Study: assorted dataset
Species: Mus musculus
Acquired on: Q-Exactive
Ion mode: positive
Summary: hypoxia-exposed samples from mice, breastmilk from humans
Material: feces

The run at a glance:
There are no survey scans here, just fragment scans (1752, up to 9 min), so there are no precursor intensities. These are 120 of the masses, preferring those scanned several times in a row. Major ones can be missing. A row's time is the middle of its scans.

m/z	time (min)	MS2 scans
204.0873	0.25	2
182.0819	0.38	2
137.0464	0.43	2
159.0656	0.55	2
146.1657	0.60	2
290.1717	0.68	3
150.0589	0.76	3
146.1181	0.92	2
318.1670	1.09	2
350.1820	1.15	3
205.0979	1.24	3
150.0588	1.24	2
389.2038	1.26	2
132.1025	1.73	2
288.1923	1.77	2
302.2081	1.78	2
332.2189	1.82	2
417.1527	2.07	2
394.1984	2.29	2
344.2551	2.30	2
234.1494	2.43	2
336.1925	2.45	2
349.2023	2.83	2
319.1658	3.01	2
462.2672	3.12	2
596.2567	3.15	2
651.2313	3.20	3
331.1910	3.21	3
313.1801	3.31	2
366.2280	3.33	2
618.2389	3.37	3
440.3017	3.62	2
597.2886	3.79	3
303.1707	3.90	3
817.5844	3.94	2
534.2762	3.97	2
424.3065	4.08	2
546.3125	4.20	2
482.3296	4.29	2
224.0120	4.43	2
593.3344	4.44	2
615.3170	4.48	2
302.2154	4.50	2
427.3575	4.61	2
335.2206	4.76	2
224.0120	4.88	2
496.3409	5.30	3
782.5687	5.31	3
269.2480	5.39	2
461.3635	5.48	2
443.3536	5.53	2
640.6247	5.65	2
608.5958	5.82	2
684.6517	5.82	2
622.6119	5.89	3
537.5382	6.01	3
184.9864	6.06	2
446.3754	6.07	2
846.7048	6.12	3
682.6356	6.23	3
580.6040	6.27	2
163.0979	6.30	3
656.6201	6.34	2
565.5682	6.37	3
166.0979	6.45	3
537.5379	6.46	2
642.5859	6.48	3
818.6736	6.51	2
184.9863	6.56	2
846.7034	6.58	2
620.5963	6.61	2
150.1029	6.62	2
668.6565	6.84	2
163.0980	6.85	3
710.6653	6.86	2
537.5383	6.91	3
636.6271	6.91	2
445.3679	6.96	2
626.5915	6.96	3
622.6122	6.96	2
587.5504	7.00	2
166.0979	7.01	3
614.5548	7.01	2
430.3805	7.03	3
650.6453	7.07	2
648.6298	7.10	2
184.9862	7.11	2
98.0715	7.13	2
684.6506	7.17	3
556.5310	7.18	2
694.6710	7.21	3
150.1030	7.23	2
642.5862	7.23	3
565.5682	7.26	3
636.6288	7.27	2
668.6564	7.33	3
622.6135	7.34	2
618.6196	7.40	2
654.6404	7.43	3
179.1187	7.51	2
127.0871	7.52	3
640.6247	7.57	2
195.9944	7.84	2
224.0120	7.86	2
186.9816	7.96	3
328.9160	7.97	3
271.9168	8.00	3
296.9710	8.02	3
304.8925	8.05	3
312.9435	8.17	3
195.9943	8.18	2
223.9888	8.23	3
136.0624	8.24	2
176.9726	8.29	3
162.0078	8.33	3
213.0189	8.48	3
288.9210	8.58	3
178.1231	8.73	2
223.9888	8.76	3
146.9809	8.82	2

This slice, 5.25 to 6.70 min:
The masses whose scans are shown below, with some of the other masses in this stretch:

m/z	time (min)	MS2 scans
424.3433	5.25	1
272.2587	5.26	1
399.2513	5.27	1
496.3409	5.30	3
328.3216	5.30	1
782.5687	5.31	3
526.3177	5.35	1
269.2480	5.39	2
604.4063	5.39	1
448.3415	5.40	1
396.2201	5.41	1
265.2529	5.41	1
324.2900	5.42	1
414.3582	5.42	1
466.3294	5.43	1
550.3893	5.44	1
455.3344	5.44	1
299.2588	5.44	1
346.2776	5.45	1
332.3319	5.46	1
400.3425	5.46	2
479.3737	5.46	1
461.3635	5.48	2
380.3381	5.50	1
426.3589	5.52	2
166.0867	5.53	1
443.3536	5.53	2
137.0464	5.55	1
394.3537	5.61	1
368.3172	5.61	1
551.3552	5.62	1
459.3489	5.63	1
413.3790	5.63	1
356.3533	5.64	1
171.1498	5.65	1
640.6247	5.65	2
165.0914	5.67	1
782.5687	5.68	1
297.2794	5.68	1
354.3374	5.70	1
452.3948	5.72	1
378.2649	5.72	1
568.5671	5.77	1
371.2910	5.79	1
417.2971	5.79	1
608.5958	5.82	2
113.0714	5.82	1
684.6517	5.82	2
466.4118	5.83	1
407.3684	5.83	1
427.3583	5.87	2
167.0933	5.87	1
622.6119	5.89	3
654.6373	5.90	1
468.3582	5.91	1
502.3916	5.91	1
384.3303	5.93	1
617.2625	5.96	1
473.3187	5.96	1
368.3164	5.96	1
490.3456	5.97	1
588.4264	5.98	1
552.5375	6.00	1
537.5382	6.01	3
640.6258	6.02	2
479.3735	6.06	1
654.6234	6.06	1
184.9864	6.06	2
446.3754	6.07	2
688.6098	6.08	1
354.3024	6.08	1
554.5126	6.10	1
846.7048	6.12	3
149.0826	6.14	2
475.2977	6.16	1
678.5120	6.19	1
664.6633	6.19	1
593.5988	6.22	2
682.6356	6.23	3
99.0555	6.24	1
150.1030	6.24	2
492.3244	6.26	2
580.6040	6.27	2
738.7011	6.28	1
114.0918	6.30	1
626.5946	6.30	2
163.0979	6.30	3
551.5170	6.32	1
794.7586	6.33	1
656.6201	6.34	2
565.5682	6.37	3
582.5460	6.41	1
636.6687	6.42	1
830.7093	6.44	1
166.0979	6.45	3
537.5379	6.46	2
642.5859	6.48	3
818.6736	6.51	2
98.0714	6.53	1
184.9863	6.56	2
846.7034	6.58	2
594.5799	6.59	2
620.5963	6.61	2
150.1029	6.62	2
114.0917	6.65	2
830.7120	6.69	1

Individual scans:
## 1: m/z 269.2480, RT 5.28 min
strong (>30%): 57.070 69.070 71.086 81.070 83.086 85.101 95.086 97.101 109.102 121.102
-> Composition C17H33O2+; not identified further. Class: Fatty Acyls.
Chance of each structure for C17H34O3 [M+H-H2O]+: methyl 7-hydroxyhexadecanoate, CCCCCCCCCC(O)CCCCCC(=O)OC, p=0.07 | methyl 10-hydroxyhexadecanoate, CCCCCCC(O)CCCCCCCCC(=O)OC, p=0.07 | methyl 8-hydroxyhexadecanoate, CCCCCCCCC(O)CCCCCCC(=O)OC, p=0.06 | methyl 6-hydroxyhexadecanoate, CCCCCCCCCCC(O)CCCCC(=O)OC, p=0.05 | methyl 9-hydroxyhexadecanoate, CCCCCCCC(O)CCCCCCCC(=O)OC, p=0.03 | not listed, p=0.72

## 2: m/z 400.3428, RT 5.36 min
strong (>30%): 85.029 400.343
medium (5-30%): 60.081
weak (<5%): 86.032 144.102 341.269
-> Composition C23H46NO4+; not identified further. Class: Fatty Acyls.

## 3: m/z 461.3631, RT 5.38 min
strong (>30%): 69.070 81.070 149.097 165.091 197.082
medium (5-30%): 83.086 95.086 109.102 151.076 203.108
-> Composition C29H49O4+; not identified further. Class: Prenol lipids.

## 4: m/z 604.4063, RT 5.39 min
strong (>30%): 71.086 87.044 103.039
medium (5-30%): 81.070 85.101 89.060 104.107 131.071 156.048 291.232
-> Composition C31H58NO10+; not identified further. Class: Phenol ethers.

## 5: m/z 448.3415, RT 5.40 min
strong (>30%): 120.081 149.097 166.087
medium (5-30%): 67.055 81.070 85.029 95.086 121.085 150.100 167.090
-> Composition C27H46NO4+; not identified further. Class: Carboxylic acids and derivatives.

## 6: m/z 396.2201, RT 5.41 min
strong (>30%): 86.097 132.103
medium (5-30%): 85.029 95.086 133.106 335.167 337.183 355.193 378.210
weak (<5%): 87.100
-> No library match. No confident formula. Small ions: 132.103 C6H14NO2+, 95.086 C7H11+, 86.097 C5H12N+, 85.029 C4H5O2+.

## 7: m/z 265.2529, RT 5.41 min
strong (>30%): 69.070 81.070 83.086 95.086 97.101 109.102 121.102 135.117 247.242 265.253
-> Composition C18H33O+; not identified further. Class: Fatty Acyls.

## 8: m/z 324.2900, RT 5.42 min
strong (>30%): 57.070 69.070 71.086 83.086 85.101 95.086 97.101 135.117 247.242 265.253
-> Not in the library, but it fragments like FA 18:1 amide offset by +42.0106 = +C2H2O. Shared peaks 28, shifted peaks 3. Ion C20H38NO2+, neutral C20H37NO2. Probably an acetyl group added; the site is not known. Treat the relationship as a lead only.

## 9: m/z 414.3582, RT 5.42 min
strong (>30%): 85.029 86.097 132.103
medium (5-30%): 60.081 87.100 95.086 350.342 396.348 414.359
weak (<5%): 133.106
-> Fragments are those of a acylcarnitine. Mass fits CAR 17:0, C24H47NO4, as [M+H]+.

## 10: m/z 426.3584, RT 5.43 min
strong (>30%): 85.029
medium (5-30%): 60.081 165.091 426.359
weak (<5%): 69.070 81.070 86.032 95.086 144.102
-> Composition C25H48NO4+; not identified further. Class: Fatty Acyls.

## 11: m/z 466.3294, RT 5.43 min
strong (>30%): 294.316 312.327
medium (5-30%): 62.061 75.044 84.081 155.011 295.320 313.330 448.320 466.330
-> Likely formula C23H48NO6P ([M+H]+, ion C23H49NO6P+). Class: Glycerophospholipids.

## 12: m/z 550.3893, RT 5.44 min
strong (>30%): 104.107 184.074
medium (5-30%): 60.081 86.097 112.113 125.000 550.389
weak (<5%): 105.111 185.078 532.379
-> LPC 20:1, C28H56NO7P, [M+H]+; lysophosphatidylcholine by its class-specific fragments.

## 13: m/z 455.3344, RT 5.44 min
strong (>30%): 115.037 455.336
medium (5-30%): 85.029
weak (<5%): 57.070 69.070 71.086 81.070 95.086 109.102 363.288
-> Likely formula C24H48O6 ([M+Na]+, ion C24H48NaO6+). Class: Fatty Acyls. This scan alone may not settle the call.

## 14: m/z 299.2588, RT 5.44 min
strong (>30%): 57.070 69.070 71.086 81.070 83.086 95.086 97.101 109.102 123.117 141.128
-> Composition C18H35O3+; not identified further. Class: Fatty Acyls.

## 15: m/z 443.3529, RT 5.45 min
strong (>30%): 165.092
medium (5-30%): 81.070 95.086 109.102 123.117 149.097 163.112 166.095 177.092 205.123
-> Composition C29H47O3+; not identified further. Class: Prenol lipids.

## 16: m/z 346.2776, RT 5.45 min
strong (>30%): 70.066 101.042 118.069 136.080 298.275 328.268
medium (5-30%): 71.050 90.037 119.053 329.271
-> Likely formula C19H39NO2S ([M+H]+, ion C19H40NO2S+).

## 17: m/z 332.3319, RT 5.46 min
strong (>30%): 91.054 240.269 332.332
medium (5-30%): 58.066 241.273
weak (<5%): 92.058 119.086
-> Composition C23H42N+; not identified further. Class: Benzene and substituted derivatives.

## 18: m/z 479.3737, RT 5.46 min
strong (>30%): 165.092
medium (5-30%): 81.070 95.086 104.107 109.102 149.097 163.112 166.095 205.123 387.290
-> Likely formula C29H50O5 ([M+H]+, ion C29H51O5+). Class: Prenol lipids.
Chance of each structure for C29H50O5 [M+H]+: Cc1c(C)c2c(c(C)c1O)CCC(C)(CCCC(C)CCCC(C)(O)CCC(O)C(C)(C)O)O2, p=0.25 | CCC(O)C(O)CCC(C)(O)CCCC(C)CCCC1(C)CCc2c(C)c(O)c(C)c(C)c2O1, p=0.07 | Cc1c(C)c2c(c(C)c1O)CCC(C)(CCCC(CO)CCCC(CO)CCCC(C)CO)O2, p=0.05 | not listed, p=0.63

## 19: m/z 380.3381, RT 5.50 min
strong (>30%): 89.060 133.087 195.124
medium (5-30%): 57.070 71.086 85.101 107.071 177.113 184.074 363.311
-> [M+NH4]+ of C20H42O5; probably 3,6,9,12-Tetraoxatetracosan-1-ol, CCCCCCCCCCCCOCCOCCOCCOCCO or a near isomer. Class: Organooxygen compounds.

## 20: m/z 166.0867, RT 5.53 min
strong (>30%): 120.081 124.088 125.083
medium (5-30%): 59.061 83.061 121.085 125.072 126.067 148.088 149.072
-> Likely Phenylalanine, NC(Cc1ccccc1)C(=O)O (C9H11NO2, [M+H]+).

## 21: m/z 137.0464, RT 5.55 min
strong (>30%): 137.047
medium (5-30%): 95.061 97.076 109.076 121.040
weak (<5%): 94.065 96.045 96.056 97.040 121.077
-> Best ion formula, uncertain: C5H5N4O+.

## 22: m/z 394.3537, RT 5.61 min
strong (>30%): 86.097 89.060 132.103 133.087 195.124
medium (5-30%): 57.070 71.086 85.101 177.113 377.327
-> Best ion formula, uncertain: C21H48NO5+.

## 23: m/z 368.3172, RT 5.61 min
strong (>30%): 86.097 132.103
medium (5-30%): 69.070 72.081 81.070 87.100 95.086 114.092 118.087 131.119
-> Probably FA 16:1 amide of leucine, C22H41NO3, as [M+H]+.

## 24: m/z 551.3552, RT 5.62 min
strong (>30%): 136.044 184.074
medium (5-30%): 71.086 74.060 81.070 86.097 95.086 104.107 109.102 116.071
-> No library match. No confident formula. Small ions: 116.071 C5H10NO2+, 104.107 C5H14NO+, 95.086 C7H11+, 81.070 C6H9+, 74.060 C3H8NO+. Possible markers: 104.107 (choline).

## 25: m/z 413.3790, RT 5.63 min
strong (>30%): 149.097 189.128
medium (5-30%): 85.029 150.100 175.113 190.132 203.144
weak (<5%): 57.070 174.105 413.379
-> [M+H-H2O]+ of C29H50O2; a weak lead is alpha-Tocopherol, Cc1c(C)c2c(c(C)c1O)CCC(C)(CCCC(C)CCCC(C)CCCC(C)C)O2 or something close to it. Class: Prenol lipids.

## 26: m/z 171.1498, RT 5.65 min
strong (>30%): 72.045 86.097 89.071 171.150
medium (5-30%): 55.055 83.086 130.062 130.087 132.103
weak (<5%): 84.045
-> Likely formula C9H18N2O ([M+H]+, ion C9H19N2O+).
Chance of each structure for C9H18N2O [M+H]+: 3-Cyclohexyl-1,1-dimethylurea, CN(C)C(=O)NC1CCCCC1, p=0.45 | not listed, p=0.55

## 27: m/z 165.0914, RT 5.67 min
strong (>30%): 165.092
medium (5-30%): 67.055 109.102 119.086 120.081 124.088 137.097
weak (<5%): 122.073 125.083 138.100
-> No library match. No confident formula. Losses from the precursor: CO to 137.097, CH2O2 to 119.086. Small ions: 137.097 C9H13O+, 124.088 C6H10N3+, 120.081 C8H10N+, 109.102 C8H13+, 67.055 C5H7+. Possible markers: 120.081 (phenylalanine immonium).

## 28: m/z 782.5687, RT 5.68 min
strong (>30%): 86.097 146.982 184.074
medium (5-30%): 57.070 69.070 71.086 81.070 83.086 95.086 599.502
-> Likely formula C42H82NO8P ([M+Na]+, ion C42H82NNaO8P+). Class: Glycerophospholipids.

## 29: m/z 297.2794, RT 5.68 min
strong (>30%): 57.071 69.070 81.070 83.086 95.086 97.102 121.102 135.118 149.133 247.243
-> A weak lead: FA 18:1 methyl ester, C19H36O2, [M+H]+.

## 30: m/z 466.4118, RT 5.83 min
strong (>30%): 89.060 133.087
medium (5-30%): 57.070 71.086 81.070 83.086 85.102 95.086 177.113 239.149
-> [M+NH4]+ of C25H52O6; a weak lead is CCCCCCCCCCCCCCCOCCOCCOCCOCCOCCO or something close to it. Class: Organooxygen compounds.

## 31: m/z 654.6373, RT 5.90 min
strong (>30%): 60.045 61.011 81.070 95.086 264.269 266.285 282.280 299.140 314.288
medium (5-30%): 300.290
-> A weak lead: Cer 41:0;O3, C41H83NO4, [M+H]+.

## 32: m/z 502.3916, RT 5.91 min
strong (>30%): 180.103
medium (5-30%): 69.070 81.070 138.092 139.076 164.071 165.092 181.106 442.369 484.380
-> Best ion formula, uncertain: C31H52NO4+.

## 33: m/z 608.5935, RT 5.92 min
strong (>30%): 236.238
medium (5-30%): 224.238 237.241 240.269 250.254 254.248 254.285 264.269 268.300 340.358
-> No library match. No confident formula.

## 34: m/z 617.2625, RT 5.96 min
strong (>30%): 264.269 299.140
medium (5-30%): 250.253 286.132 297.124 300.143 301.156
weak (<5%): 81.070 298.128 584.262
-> Best ion formula, uncertain: C33H37N4O8+. Class: Tetrapyrroles and derivatives.

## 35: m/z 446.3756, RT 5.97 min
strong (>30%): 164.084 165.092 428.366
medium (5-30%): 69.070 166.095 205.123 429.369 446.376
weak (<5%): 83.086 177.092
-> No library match. Formula candidates: C27H48N3O2+, score 0.89. Top candidate: [M+H]+ of C27H47N3O2. Losses from the precursor: H2O to 428.366. Small ions: 69.070 C5H9+.

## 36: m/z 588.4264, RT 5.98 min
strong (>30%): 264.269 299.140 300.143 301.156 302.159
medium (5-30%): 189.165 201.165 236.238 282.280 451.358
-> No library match. No confident formula.

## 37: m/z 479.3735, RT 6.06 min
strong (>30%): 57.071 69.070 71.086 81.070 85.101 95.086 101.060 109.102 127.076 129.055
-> Best ion formula, uncertain: C29H51O5+. Class: Prenol lipids. This scan alone may not settle the call.

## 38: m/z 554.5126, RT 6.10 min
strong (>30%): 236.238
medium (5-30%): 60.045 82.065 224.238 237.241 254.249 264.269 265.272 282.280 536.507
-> Likely formula C34H67NO4 ([M+H]+, ion C34H68NO4+). Class: Sphingolipids.

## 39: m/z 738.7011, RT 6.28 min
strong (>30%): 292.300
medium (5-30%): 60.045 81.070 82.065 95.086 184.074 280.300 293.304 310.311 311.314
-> A weak lead: Cer 46:1;O4, C46H91NO5, [M+H]+.

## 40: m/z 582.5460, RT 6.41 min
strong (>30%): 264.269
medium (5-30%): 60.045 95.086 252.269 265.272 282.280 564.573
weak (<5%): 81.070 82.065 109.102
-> Probably Cer 36:1;O3, C36H71NO4, as [M+H]+.

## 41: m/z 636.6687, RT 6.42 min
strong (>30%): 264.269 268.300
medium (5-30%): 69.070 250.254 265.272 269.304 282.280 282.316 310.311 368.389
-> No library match. Formula candidates: C42H86NO2+, score 0.81. Top candidate: [M+H]+ of C42H85NO2. Small ions: 69.070 C5H9+.

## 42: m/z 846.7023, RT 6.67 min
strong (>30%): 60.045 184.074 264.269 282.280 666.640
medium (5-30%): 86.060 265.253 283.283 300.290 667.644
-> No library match. No confident formula. Losses from the precursor: C6H12O6 to 666.640. Small ions: 86.060 C4H8NO+, 60.045 C2H6NO+.

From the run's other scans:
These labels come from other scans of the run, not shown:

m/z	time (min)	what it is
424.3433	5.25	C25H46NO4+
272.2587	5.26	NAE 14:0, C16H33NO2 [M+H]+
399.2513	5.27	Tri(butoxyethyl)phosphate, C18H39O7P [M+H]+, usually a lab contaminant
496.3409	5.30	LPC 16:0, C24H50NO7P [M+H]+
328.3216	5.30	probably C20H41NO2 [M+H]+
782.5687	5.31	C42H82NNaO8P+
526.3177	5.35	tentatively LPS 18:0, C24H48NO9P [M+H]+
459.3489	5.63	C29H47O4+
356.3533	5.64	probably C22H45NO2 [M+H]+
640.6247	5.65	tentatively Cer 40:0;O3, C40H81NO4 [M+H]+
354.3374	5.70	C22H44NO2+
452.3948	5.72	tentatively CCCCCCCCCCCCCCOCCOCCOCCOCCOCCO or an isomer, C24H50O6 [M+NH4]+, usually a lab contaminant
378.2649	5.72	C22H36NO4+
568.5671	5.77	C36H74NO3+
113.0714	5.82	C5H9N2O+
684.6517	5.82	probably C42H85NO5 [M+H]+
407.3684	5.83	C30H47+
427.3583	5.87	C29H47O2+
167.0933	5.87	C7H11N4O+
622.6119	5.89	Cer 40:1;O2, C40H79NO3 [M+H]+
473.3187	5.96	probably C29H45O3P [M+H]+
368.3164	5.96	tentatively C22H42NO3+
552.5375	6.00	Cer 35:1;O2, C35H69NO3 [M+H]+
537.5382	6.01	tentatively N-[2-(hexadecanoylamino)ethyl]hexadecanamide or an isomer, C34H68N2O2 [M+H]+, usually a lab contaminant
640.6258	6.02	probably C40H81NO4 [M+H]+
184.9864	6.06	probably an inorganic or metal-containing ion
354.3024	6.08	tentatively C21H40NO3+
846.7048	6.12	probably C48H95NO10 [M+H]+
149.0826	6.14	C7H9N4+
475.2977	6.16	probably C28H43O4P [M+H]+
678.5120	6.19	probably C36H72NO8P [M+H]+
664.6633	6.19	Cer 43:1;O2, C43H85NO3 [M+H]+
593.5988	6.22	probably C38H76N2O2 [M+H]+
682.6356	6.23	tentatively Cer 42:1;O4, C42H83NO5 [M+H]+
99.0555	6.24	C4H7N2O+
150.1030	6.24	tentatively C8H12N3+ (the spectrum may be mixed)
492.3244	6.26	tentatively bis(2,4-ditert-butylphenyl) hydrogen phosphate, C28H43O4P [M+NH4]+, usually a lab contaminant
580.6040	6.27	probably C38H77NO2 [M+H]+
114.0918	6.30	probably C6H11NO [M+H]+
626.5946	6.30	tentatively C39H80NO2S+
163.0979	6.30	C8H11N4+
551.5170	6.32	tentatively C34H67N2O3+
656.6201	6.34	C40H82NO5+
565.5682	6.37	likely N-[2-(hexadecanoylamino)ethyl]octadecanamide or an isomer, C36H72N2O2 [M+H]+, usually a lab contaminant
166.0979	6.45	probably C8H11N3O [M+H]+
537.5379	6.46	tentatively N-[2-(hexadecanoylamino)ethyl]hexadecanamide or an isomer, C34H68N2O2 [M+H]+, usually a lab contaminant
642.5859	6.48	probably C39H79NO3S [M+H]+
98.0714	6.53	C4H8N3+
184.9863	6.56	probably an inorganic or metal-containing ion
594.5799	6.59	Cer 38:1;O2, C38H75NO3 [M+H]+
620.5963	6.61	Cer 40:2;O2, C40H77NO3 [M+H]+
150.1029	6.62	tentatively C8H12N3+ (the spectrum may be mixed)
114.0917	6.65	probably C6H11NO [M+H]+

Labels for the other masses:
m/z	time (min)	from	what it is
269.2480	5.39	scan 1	C17H33O2+
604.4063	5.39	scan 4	C31H58NO10+
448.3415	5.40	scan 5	C27H46NO4+
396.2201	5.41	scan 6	unlabelled
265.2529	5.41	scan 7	C18H33O+
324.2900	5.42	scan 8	C20H38NO2+
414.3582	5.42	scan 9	CAR 17:0, C24H47NO4 [M+H]+
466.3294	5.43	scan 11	probably C23H48NO6P [M+H]+
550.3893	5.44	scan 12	LPC 20:1, C28H56NO7P [M+H]+
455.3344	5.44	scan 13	probably C24H48O6 [M+Na]+
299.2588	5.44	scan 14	C18H35O3+
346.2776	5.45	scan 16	probably C19H39NO2S [M+H]+
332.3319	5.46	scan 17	C23H42N+
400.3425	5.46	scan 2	C23H46NO4+
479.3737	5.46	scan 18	probably C29H50O5 [M+H]+
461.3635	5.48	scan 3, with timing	probably [M+H-H2O]+ of the molecule that gives 479.3737 (C29H50O5)
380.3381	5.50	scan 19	likely 3,6,9,12-Tetraoxatetracosan-1-ol or an isomer, C20H42O5 [M+NH4]+, usually a lab contaminant
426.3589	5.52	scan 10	C25H48NO4+
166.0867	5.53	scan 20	likely Phenylalanine, C9H11NO2 [M+H]+
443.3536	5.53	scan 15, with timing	probably [M+H-2H2O]+ of the molecule that gives 479.3737 (C29H50O5)
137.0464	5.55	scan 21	tentatively C5H5N4O+
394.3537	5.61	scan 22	tentatively C21H48NO5+
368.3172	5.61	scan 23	likely FA 16:1 amide of leucine, C22H41NO3 [M+H]+
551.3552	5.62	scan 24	unlabelled
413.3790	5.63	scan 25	tentatively alpha-Tocopherol or an isomer, C29H50O2 [M+H-H2O]+
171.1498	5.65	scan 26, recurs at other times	probably C9H18N2O [M+H]+ (perhaps background, or a peak's tail)
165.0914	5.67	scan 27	unlabelled
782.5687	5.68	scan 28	probably C42H82NO8P [M+Na]+
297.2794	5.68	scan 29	tentatively FA 18:1 methyl ester, C19H36O2 [M+H]+
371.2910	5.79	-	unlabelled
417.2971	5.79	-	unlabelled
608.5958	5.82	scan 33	unlabelled
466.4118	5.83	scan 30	tentatively CCCCCCCCCCCCCCCOCCOCCOCCOCCOCCO or an isomer, C25H52O6 [M+NH4]+, usually a lab contaminant
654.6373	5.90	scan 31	tentatively Cer 41:0;O3, C41H83NO4 [M+H]+
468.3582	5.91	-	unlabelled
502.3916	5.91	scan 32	tentatively C31H52NO4+
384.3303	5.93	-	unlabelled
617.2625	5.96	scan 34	tentatively C33H37N4O8+
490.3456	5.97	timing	probably [M+NH4]+ of the molecule that gives 473.3187 (C29H45O3P)
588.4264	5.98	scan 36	unlabelled
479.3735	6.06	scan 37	tentatively C29H51O5+
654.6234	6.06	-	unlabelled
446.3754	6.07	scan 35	unlabelled
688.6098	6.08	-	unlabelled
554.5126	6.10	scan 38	probably C34H67NO4 [M+H]+
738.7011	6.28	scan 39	tentatively Cer 46:1;O4, C46H91NO5 [M+H]+
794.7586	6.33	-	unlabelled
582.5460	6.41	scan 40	likely Cer 36:1;O3, C36H71NO4 [M+H]+
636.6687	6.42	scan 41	unlabelled
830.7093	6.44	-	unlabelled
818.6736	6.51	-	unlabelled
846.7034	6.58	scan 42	unlabelled
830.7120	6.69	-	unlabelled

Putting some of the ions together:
- At 5.46 min, 3 masses probably come from one molecule, C29H50O5: 479.3737 [M+H]+, 461.3635 [M+H-H2O]+ and 443.3536 [M+H-2H2O]+.
- At 5.96 min, 2 masses probably come from one molecule, C29H45O3P: 473.3187 [M+H]+ and 490.3456 [M+NH4]+.